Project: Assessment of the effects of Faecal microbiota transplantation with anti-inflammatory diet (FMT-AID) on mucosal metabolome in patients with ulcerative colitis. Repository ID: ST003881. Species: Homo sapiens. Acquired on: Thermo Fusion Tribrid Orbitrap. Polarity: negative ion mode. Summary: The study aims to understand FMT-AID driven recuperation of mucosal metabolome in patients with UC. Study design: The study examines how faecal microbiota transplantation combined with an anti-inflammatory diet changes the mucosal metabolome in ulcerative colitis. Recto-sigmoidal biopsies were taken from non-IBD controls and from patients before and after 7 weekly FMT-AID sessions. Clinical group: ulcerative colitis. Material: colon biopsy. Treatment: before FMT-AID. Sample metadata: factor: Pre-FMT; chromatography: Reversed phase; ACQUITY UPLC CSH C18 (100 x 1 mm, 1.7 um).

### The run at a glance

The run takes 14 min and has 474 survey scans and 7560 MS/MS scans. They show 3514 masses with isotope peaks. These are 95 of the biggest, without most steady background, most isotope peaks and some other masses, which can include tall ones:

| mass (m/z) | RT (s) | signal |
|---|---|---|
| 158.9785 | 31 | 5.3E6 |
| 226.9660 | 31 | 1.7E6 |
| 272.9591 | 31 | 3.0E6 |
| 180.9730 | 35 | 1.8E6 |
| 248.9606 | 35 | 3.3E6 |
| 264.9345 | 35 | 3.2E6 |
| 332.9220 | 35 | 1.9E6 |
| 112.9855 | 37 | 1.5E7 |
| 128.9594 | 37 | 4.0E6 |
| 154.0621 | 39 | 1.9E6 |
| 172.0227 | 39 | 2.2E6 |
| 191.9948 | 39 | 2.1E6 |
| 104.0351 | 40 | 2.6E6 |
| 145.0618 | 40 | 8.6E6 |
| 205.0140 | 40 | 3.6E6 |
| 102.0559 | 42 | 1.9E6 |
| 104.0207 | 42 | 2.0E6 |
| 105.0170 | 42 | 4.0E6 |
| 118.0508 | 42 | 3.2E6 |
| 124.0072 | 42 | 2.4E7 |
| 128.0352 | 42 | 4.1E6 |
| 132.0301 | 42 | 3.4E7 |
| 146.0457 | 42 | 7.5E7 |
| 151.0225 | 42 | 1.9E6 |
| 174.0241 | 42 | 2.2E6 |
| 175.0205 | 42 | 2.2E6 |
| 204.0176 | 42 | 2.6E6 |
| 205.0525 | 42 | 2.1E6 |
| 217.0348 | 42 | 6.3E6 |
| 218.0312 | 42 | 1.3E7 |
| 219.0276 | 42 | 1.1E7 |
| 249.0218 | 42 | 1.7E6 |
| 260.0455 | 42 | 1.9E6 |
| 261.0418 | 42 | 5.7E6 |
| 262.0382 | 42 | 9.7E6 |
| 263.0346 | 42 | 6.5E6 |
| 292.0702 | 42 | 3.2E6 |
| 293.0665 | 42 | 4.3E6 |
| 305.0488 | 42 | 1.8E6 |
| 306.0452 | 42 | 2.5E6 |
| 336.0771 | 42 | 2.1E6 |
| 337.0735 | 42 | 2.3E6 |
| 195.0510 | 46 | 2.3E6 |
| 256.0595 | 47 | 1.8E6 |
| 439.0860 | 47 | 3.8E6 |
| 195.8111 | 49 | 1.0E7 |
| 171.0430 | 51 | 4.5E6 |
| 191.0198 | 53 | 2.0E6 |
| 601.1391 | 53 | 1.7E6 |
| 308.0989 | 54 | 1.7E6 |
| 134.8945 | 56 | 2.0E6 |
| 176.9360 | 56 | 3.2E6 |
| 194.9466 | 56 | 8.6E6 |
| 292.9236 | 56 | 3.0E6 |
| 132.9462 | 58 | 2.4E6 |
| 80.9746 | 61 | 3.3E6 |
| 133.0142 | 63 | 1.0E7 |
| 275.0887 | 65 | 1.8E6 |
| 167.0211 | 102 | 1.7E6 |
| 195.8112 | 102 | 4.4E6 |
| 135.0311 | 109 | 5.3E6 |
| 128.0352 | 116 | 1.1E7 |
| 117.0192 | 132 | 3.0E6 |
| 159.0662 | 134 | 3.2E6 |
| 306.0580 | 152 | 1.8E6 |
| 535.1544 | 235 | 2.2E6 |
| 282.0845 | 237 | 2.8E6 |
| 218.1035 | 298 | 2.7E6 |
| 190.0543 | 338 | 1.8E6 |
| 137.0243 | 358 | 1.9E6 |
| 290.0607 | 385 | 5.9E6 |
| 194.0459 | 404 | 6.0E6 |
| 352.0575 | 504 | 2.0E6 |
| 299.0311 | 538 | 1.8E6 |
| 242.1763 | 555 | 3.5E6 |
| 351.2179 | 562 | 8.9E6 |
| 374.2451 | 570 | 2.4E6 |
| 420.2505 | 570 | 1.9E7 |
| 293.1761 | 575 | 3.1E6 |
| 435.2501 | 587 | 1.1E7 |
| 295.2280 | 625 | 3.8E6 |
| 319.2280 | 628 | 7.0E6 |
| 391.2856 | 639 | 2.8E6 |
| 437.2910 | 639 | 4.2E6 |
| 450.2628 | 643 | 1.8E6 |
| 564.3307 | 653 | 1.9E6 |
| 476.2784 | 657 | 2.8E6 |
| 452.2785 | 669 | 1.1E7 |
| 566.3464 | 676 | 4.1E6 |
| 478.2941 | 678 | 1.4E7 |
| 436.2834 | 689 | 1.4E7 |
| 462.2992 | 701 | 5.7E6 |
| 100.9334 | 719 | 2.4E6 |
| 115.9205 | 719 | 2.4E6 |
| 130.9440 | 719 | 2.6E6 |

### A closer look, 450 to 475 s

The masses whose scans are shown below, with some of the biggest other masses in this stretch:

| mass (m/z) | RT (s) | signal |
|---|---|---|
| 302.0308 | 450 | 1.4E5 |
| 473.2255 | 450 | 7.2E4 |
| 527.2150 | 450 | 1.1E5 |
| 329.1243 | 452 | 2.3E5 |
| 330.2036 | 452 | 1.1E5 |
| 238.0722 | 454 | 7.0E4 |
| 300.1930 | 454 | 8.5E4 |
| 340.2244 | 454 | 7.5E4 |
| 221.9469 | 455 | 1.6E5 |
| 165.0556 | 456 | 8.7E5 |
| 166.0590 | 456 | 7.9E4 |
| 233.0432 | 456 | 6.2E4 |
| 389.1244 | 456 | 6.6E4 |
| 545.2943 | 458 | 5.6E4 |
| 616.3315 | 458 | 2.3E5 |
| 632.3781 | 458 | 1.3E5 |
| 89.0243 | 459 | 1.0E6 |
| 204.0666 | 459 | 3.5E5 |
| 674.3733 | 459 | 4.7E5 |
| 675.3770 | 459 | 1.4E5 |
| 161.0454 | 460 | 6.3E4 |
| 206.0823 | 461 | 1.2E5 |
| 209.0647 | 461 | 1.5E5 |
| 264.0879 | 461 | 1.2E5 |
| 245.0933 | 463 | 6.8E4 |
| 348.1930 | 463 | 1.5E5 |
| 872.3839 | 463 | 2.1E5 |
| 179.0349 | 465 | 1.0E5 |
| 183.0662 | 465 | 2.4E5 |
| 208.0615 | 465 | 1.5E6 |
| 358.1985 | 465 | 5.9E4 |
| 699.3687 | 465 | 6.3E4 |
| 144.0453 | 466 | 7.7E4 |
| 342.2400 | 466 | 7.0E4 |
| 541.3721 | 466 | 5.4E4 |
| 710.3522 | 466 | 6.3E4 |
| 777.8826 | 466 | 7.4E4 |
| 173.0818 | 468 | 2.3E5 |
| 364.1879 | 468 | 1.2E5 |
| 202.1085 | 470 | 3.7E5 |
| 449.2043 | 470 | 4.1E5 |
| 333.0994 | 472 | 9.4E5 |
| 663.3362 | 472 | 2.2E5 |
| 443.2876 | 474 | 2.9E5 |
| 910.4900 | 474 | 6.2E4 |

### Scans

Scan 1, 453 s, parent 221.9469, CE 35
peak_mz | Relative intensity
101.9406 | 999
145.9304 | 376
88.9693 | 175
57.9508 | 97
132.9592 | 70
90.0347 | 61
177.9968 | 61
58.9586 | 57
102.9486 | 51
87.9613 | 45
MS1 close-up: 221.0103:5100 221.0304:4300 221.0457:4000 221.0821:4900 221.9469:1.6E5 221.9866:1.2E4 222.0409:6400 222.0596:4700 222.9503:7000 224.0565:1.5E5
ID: Likely inorganic or metal-containing ion. Confidence 0.80.

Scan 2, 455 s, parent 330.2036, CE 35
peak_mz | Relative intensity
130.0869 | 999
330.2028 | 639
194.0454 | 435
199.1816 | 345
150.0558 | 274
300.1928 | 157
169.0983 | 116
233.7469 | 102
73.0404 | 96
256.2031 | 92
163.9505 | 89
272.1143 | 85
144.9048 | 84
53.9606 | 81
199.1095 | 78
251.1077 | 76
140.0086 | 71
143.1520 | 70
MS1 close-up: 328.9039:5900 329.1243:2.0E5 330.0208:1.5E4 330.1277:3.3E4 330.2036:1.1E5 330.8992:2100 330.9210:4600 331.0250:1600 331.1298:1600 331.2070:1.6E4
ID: C15H28N3O5-; most likely C15H29N3O5 as [M-H]-. No structure assigned. Confidence 0.97. Likely class: Carboxylic acids and derivatives.
Annotated peaks:
  73.0404: C2H5N2O-
  130.0869: C6H12NO2-
  150.0558: C8H8NO2-
  169.0983: C8H13N2O2-
  199.1816: C11H23N2O-
  256.2031: C13H26N3O2- (loss of C2H2O3)
  300.1928: C14H26N3O4- (loss of CH2O)
  330.2028: C15H28N3O5- precursor

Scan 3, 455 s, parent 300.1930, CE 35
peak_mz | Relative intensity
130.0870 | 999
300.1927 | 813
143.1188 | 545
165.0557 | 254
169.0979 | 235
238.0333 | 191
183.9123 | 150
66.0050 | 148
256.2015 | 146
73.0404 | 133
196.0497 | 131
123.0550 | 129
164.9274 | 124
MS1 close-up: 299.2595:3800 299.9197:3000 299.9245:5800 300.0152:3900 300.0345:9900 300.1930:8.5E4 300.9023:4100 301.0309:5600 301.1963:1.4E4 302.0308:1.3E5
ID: Composition C14H26N3O4-; not identified further. Confidence 0.97.
Annotated peaks:
  73.0404: C2H5N2O-
  130.0870: C6H12NO2-
  143.1188: C7H15N2O-
  165.0557: C9H9O3-
  169.0979: C8H13N2O2-
  256.2015: C13H26N3O2- (loss of CO2)
  300.1927: C14H26N3O4- precursor

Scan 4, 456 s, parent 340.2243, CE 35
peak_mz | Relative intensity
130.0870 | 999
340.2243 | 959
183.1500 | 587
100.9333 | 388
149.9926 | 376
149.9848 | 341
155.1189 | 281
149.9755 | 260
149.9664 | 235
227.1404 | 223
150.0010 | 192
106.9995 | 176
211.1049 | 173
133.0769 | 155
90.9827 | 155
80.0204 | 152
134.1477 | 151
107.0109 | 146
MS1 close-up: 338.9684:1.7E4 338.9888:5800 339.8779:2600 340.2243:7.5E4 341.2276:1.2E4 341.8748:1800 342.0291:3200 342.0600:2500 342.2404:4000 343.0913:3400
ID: Likely diprotin A, CCC(C)C(N)C(=O)N1CCCC1C(=O)NC(C(=O)O)C(C)CC or a close isomer (C17H31N3O4, [M-H]-).

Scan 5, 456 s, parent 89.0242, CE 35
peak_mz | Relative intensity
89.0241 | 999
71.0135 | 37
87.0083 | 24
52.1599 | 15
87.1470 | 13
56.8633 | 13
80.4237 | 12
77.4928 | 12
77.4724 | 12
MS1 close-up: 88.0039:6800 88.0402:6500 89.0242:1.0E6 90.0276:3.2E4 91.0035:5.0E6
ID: C3H5O3-; most likely C3H6O3 as [M-H]-. No structure assigned.

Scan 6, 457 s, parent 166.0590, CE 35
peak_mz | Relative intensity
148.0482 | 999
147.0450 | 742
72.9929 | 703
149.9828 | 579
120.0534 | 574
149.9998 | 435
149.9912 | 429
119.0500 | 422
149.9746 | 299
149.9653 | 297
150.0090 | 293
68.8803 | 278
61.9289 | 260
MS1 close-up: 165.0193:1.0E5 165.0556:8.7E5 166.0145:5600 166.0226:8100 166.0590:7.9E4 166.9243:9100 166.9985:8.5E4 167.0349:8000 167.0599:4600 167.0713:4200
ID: Best ion formula, uncertain: C9H9O3-. What was isolated is the M+1 isotope of that ion.

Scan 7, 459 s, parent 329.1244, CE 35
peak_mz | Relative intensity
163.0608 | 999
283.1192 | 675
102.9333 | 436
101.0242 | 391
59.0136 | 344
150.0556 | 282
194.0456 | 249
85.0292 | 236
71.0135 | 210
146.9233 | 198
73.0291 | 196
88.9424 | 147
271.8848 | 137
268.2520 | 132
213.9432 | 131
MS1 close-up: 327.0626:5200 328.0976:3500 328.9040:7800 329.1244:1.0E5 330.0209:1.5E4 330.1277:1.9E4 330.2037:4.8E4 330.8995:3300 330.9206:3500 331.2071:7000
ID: Composition C15H21O8-; not identified further.

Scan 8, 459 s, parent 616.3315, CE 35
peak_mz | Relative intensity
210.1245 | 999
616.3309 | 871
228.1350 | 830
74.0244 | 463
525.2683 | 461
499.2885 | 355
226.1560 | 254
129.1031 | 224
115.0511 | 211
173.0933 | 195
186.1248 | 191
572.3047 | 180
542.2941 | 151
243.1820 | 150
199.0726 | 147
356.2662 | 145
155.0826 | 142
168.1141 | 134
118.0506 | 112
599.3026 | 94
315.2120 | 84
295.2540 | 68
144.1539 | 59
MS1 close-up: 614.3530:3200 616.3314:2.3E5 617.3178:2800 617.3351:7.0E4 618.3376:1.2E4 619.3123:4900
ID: Best ion formula, uncertain: C26H46N7O10-. Confidence 0.80.
Annotated peaks:
  74.0244: C2H4NO2-
  115.0511: C4H7N2O2-
  118.0506: C4H8NO3-
  129.1031: C6H13N2O-
  155.0826: C7H11N2O2-
  168.1141: C8H14N3O-
  173.0933: C7H13N2O3-
  186.1248: C8H16N3O2-
  210.1245: C10H16N3O2-
  226.1560: C11H20N3O2-
  228.1350: C10H18N3O3-
  243.1820: C11H23N4O2-
  356.2662: C17H34N5O3-
  542.2941: C23H40N7O8- (loss of C3H6O2)
  599.3026: C26H43N6O10- (loss of NH3)
  616.3309: C26H46N7O10- precursor

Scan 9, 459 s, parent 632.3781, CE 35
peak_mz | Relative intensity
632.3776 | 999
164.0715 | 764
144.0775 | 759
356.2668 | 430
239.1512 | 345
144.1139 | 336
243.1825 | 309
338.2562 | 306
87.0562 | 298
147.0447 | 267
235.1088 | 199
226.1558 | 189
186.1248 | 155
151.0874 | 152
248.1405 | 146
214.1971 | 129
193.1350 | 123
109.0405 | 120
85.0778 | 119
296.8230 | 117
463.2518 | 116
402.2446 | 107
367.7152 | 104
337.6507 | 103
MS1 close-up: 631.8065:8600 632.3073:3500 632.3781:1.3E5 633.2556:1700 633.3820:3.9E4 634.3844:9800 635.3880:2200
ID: No annotation.

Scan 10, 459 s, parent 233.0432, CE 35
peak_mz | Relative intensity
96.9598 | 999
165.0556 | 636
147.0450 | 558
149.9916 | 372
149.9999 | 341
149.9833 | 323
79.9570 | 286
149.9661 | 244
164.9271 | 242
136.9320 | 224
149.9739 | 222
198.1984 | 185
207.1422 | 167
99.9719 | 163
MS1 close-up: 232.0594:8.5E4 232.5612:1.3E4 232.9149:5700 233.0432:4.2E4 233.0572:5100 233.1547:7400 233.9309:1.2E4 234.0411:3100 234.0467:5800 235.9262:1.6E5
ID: Composition C10H10NaO5-; not identified further. Another ion of the same compound would help confirm this. Some main peaks are unassigned, so the spectrum may be mixed.

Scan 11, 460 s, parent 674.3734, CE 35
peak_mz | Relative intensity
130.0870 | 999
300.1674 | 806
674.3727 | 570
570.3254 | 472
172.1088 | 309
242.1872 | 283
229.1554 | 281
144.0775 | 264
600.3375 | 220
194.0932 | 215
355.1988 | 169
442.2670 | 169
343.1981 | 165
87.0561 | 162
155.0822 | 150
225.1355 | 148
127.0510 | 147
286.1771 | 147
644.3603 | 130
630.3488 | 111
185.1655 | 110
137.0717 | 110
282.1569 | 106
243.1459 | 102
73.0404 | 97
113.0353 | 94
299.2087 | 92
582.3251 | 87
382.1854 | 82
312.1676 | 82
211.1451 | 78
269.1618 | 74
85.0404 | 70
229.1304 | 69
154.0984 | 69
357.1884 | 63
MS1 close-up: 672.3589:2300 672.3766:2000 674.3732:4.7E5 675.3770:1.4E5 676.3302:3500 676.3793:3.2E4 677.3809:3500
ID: Composition C29H52N7O11-; not identified further. Confidence 0.96. Likely class: Polypeptides.
Annotated peaks:
  73.0404: C2H5N2O-
  85.0404: C3H5N2O-
  87.0561: C3H7N2O-
  113.0353: C4H5N2O2-
  127.0510: C5H7N2O2-
  130.0870: C6H12NO2-
  137.0717: C7H9N2O-
  144.0775: C5H10N3O2-
  154.0984: C7H12N3O-
  155.0822: C7H11N2O2-
  172.1088: C7H14N3O2-
  185.1655: C10H21N2O-
  194.0932: C9H12N3O2-
  211.1451: C11H19N2O2-
  225.1355: C10H17N4O2-
  229.1304: C9H17N4O3-
  229.1554: C11H21N2O3-
  242.1872: C12H24N3O2-
  243.1459: C10H19N4O3-
  269.1618: C12H21N4O3-
  282.1569: C12H20N5O3-
  299.2087: C14H27N4O3-
  300.1674: C12H22N5O4-
  312.1676: C13H22N5O4-
  343.1981: C15H27N4O5-
  355.1988: C16H27N4O5-
  357.1884: C14H25N6O5-
  382.1854: C19H28NO7-
  442.2670: C20H36N5O6-
  582.3251: C26H44N7O8- (loss of C3H8O3)
  600.3375: C28H48N4O10-•
  644.3603: C28H50N7O10- (loss of CH2O)
  674.3727: C29H52N7O11- precursor

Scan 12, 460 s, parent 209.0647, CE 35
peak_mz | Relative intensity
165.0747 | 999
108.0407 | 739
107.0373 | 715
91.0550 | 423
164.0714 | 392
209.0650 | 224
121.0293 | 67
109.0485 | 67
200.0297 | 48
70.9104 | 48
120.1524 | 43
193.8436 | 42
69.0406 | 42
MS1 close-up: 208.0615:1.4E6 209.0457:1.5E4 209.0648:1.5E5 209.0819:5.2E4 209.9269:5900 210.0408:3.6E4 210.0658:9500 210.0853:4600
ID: Composition C10H10NO4-; not identified further. What was isolated is the M+1 isotope of that ion.

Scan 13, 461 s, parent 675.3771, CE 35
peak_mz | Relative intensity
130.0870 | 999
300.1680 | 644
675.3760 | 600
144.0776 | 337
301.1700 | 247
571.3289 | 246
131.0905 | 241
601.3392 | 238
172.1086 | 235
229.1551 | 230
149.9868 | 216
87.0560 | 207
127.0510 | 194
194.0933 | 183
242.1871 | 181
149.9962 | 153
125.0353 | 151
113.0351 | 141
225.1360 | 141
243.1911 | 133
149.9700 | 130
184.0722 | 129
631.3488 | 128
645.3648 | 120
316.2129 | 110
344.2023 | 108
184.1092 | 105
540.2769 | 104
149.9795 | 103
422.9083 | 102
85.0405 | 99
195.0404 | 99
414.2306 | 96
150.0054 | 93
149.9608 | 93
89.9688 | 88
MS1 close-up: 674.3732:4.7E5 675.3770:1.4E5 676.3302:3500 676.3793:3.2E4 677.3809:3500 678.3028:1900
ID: Composition C29H52N7O11-; not identified further. What was isolated is the M+1 isotope of that ion. Confidence 0.94.

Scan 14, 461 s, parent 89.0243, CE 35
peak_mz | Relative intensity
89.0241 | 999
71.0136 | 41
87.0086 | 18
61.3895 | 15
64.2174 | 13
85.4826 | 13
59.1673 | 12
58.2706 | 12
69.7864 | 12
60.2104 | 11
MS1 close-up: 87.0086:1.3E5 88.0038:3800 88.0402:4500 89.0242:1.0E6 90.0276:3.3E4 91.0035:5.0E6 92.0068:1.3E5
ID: Composition C3H5O3-; not identified further. A better scan would help confirm this.

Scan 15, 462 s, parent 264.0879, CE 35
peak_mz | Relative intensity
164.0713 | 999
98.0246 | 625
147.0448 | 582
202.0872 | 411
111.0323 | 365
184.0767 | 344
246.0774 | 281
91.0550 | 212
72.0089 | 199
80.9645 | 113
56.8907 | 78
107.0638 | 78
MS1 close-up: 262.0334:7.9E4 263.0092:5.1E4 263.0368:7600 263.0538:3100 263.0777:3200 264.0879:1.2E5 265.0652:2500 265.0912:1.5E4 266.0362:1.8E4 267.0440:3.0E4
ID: [M-H]- of C13H15NO5; best candidate, uncertain: N-succinyl-phenylalanine, O=C(O)CCC(=O)NC(Cc1ccccc1)C(=O)O. Confidence 0.68. Likely class: Carboxylic acids and derivatives.
Possible structures for C13H15NO5 [M-H]- (probability):
  N-succinyl-phenylalanine, O=C(O)CCC(=O)NC(Cc1ccccc1)C(=O)O: 68%
  not listed: 32%
Annotated peaks:
  72.0089: C2H2NO2-
  91.0550: C7H7-
  98.0246: C4H4NO2-
  111.0323: C5H5NO2-•
  147.0448: C9H7O2-
  164.0713: C9H10NO2-
  184.0767: C12H10NO- (loss of CH4O4)
  202.0872: C12H12NO2- (loss of CH2O3)
  246.0774: C13H12NO4- (loss of H2O)

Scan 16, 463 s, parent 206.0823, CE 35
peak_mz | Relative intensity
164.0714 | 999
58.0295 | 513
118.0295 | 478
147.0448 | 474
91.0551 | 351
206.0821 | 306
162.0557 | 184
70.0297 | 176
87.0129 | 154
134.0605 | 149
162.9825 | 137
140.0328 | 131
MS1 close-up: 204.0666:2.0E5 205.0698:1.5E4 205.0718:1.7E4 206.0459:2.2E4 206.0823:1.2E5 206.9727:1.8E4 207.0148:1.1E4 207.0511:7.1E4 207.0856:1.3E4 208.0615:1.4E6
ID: Formula C11H13NO3, ion [M-H]-. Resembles N-acetylphenylalanine (C(c1ccccc1)C(NC(C)=O)C(=O)O) but not peak for peak; possibly an isomer.
Annotated peaks:
  58.0295: C2H4NO-
  70.0297: C3H4NO-
  91.0551: C7H7-
  147.0448: C9H7O2- (loss of C2H5NO)
  164.0714: C9H10NO2- (loss of C2H2O)
  206.0821: C11H12NO3- precursor

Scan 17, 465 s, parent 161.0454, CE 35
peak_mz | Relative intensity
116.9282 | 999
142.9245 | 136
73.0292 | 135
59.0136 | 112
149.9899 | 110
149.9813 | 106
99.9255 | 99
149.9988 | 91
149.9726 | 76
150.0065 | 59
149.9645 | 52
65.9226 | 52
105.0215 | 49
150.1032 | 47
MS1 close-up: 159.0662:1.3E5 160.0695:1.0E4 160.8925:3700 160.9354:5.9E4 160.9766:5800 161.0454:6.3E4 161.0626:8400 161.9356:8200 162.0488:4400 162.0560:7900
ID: Likely inorganic or metal-containing ion. Confidence 0.80. The spectrum may be mixed.

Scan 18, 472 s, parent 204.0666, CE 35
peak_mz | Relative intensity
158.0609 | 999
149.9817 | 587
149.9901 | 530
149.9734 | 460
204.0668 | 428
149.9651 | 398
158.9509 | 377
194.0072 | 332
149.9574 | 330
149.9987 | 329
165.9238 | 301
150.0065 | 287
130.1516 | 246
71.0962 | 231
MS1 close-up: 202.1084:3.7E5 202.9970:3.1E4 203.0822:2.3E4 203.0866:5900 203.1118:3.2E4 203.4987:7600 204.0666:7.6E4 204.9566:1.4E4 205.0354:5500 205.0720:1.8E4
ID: Best ion formula, uncertain: C11H10NO3-. Some main peaks are unassigned, so the spectrum may be mixed.

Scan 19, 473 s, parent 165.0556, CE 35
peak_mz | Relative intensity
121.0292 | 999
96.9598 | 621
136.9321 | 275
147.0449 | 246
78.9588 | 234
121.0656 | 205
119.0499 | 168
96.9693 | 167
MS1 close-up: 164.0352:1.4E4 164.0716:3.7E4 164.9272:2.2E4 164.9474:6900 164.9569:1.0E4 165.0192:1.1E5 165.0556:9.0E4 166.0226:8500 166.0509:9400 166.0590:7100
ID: Composition C9H9O3-; not identified further. Confidence 1.00.
Annotated peaks:
  119.0499: C8H7O- (loss of CH2O2)
  121.0292: C7H5O2- (loss of C2H4O)
  121.0656: C8H9O- (loss of CO2)
  147.0449: C9H7O2- (loss of H2O)

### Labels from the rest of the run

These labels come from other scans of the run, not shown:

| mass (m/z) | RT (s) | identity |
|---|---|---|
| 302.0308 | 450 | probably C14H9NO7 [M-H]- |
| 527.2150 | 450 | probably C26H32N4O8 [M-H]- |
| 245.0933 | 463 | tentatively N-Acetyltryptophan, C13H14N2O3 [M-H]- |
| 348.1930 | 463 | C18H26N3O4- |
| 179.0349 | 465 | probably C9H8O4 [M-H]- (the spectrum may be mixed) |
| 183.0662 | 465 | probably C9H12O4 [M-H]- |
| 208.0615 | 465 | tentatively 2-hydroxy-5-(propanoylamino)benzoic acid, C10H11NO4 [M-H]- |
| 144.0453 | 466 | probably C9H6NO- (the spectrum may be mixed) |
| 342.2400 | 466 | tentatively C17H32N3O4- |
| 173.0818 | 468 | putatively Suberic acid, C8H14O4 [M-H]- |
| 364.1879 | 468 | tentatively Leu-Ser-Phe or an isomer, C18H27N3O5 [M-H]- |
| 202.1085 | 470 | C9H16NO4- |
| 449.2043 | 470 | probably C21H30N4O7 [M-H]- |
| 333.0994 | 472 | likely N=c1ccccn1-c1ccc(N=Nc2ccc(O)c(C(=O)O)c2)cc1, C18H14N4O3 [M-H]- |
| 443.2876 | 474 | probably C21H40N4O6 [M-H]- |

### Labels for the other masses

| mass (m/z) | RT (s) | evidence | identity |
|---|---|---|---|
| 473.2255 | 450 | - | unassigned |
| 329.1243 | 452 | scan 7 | probably C15H21O8- |
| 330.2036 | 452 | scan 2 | probably C15H29N3O5 [M-H]- |
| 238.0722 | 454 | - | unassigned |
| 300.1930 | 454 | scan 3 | C14H26N3O4- |
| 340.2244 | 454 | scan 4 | likely diprotin A or an isomer, C17H31N3O4 [M-H]- |
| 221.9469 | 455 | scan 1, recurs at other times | probably an inorganic or metal-containing ion (perhaps background, or a peak's tail) |
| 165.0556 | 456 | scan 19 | C9H9O3- |
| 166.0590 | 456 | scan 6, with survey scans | probably an isotope peak of 165.0556 |
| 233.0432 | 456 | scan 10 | probably C10H10NaO5- (the spectrum may be mixed) |
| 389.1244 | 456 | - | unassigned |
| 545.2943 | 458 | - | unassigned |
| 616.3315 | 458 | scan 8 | tentatively C26H46N7O10- |
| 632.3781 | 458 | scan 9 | unassigned |
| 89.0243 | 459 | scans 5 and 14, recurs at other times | probably C3H6O3 [M-H]- (perhaps background, or a peak's tail) |
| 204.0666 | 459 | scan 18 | tentatively C11H10NO3- (the spectrum may be mixed) |
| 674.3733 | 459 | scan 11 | C29H52N7O11- |
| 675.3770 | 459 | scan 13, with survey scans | probably an isotope peak of 674.3733 |
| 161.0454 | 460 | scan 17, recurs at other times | probably an inorganic or metal-containing ion (perhaps background, or a peak's tail) |
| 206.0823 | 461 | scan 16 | tentatively N-acetylphenylalanine or an isomer, C11H13NO3 [M-H]- |
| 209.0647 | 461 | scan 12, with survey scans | probably an isotope peak of 208.0615 |
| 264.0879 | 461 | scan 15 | tentatively N-succinyl-phenylalanine, C13H15NO5 [M-H]- |
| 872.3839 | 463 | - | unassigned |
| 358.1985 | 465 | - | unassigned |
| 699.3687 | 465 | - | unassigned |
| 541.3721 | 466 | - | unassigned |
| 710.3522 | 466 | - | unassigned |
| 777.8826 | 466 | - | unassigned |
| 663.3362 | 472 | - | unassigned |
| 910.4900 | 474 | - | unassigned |